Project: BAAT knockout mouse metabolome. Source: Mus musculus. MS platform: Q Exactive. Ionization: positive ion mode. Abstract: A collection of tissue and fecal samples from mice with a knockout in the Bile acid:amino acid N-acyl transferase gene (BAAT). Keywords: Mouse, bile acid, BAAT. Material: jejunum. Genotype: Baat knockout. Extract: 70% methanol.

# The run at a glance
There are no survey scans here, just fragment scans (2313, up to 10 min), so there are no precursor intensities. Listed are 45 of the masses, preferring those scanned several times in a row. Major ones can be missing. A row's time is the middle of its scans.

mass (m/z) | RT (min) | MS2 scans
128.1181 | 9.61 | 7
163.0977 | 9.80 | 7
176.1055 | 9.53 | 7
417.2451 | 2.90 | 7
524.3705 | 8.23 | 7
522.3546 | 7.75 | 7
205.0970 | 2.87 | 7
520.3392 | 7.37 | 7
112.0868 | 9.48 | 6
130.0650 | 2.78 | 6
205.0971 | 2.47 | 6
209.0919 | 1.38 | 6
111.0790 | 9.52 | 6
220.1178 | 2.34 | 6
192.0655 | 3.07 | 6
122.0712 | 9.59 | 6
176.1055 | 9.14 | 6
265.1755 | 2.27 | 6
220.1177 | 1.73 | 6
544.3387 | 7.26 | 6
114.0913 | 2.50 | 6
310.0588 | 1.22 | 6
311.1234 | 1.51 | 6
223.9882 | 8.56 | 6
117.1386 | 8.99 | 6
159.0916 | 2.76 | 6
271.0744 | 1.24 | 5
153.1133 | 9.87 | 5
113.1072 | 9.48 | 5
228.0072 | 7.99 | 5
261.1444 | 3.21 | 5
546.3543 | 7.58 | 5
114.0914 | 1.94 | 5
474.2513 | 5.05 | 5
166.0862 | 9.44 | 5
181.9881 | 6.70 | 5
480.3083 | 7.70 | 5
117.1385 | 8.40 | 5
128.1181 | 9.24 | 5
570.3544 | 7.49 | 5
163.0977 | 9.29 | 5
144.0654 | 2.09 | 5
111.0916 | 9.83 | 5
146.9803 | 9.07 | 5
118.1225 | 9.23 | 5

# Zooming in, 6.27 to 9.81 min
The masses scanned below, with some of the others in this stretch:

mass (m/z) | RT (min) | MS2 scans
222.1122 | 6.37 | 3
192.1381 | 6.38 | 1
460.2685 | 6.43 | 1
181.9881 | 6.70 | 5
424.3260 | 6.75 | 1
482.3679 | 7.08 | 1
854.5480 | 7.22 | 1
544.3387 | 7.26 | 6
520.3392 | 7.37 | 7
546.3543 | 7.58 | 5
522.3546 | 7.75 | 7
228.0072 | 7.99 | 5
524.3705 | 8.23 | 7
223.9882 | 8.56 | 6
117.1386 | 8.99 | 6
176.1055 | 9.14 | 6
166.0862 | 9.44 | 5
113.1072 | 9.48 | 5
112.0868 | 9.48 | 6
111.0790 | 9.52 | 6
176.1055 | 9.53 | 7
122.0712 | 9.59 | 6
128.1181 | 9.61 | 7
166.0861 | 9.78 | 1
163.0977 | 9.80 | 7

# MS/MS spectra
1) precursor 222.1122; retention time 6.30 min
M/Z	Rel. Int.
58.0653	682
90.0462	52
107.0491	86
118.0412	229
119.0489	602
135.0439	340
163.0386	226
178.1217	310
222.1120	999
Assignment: Ion formula C12H16NO3+; adduct and structure open.
Fragment ions:
- 222.1120 = precursor
- 178.1217 = C11H16NO+ (CO2 lost)
- 163.0386 = C9H7O3+ (C3H9N lost)
- 135.0439 = C8H7O2+ (C4H9NO lost)
- 119.0489 = C8H7O+
- 118.0412 = C8H6O+•
- 107.0491 = C7H7O+
- 58.0653 = C3H8N+

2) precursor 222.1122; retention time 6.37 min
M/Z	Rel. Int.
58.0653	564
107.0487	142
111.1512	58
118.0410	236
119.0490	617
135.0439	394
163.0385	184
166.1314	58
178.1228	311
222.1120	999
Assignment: Ion formula C12H16NO3+; adduct and structure open.
Fragment ions:
- 222.1120 = precursor
- 178.1228 = C11H16NO+ (CO2 lost)
- 163.0385 = C9H7O3+ (C3H9N lost)
- 135.0439 = C8H7O2+ (C4H9NO lost)
- 119.0490 = C8H7O+
- 118.0410 = C8H6O+•
- 107.0487 = C7H7O+
- 58.0653 = C3H8N+

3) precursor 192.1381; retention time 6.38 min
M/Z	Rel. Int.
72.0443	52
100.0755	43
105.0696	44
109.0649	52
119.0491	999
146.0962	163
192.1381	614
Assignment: Putatively DEET (C12H17NO, [M+H]+): CCN(CC)C(=O)c1cccc(C)c1.
Fragment ions:
- 192.1381 = precursor
- 119.0491 = C8H7O+ (C4H11N lost)
- 109.0649 = C7H9O+ (C5H9N lost)
- 100.0755 = C5H10NO+ (C7H8 lost)
- 72.0443 = C3H6NO+

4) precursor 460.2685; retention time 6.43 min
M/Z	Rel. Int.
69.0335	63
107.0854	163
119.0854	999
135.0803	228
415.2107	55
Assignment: Precursor ion composition C26H38NO6+; no structure assigned.
Fragment ions:
- 415.2107 = C24H31O6+ (C2H7N lost)
- 135.0803 = C9H11O+
- 119.0854 = C9H11+
- 107.0854 = C8H11+
- 69.0335 = C4H5O+

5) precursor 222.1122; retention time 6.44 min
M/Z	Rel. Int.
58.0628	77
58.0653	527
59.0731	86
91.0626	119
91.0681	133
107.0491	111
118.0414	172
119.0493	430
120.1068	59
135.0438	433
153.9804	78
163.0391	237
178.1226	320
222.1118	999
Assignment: Ion formula C12H16NO3+; adduct and structure open.
Fragment ions:
- 222.1118 = precursor
- 178.1226 = C11H16NO+ (CO2 lost)
- 163.0391 = C9H7O3+ (C3H9N lost)
- 135.0438 = C8H7O2+ (C4H9NO lost)
- 119.0493 = C8H7O+
- 118.0414 = C8H6O+•
- 107.0491 = C7H7O+
- 58.0653 = C3H8N+

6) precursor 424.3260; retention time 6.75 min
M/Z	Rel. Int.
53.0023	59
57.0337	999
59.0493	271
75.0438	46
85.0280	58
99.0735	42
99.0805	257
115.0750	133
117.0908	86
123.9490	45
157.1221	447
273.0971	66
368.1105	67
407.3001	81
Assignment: [M+NH4]+ of C21H42O7; best candidate, uncertain: C=CCOCC(C)OCC(C)OCC(C)OCC(C)OCC(C)OCC(C)O. Likely class: Organooxygen compounds.
Structure candidates for C21H42O7 [M+NH4]+, most likely first:
- C=CCOCC(C)OCC(C)OCC(C)OCC(C)OCC(C)OCC(C)O (0.59)
- C=CCOC(C)COC(C)COC(C)COC(C)COC(C)COC(C)CO (in silico) (0.03)
- something else (0.38)
Fragment ions:
- 407.3001 = C21H43O7+ (NH3 lost)
- 157.1221 = C9H17O2+
- 117.0908 = C6H13O2+
- 115.0750 = C6H11O2+
- 99.0805 = C6H11O+
- 85.0280 = C4H5O2+
- 75.0438 = C3H7O2+
- 59.0493 = C3H7O+
- 57.0337 = C3H5O+
- 53.0023 = C3HO+

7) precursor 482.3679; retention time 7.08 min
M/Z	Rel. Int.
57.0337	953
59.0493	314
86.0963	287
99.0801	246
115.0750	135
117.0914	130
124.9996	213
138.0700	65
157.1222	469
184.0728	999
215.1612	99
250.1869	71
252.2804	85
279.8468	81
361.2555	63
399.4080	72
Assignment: Fragments with one fitting formula: 157.1222 C9H17O2+, 115.0750 C6H11O2+, 99.0801 C6H11O+, 86.0963 C5H12N+, 59.0493 C3H7O+, 57.0337 C3H5O+. No formula scored well. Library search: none.

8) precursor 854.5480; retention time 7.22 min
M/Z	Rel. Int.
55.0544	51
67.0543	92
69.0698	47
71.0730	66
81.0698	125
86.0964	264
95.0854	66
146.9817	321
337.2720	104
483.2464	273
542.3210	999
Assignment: Fragments with one fitting formula: 95.0854 C7H11+, 86.0964 C5H12N+, 81.0698 C6H9+, 67.0543 C5H7+, 55.0544 C4H7+. Often a marker: 86.0964 (leucine or isoleucine immonium); isomers are possible. No formula scored well. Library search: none.

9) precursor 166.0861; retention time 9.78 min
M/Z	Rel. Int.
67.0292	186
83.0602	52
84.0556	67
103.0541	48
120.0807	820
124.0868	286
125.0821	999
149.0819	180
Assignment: [M+H]+ of C9H11NO2, probably Phenylalanine, NC(Cc1ccccc1)C(=O)O.

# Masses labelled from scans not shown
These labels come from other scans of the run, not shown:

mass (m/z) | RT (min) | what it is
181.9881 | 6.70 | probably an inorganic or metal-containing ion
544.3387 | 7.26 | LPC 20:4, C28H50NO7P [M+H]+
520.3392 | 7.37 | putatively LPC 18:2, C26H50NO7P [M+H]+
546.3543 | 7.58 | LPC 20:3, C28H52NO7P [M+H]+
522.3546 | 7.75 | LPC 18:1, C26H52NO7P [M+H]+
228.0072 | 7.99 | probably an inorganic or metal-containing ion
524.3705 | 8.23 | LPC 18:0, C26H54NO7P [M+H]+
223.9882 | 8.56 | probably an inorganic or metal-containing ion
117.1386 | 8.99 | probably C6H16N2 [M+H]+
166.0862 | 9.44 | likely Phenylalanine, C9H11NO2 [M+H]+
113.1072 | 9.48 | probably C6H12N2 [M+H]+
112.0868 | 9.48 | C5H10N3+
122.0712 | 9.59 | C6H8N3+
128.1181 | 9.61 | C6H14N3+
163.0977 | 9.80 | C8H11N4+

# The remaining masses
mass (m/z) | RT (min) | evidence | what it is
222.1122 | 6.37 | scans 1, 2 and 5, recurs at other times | C12H16NO3+ (perhaps background, or a peak's tail)
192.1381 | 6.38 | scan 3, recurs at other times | putatively DEET, C12H17NO [M+H]+ (perhaps background, or a peak's tail)
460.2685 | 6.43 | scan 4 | C26H38NO6+
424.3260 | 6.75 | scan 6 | tentatively C=CCOCC(C)OCC(C)OCC(C)OCC(C)OCC(C)OCC(C)O, C21H42O7 [M+NH4]+, usually a lab contaminant
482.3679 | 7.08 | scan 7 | unknown
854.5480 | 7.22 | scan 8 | unknown
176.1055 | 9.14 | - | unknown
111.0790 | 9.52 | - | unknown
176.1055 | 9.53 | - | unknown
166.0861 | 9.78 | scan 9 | likely Phenylalanine, C9H11NO2 [M+H]+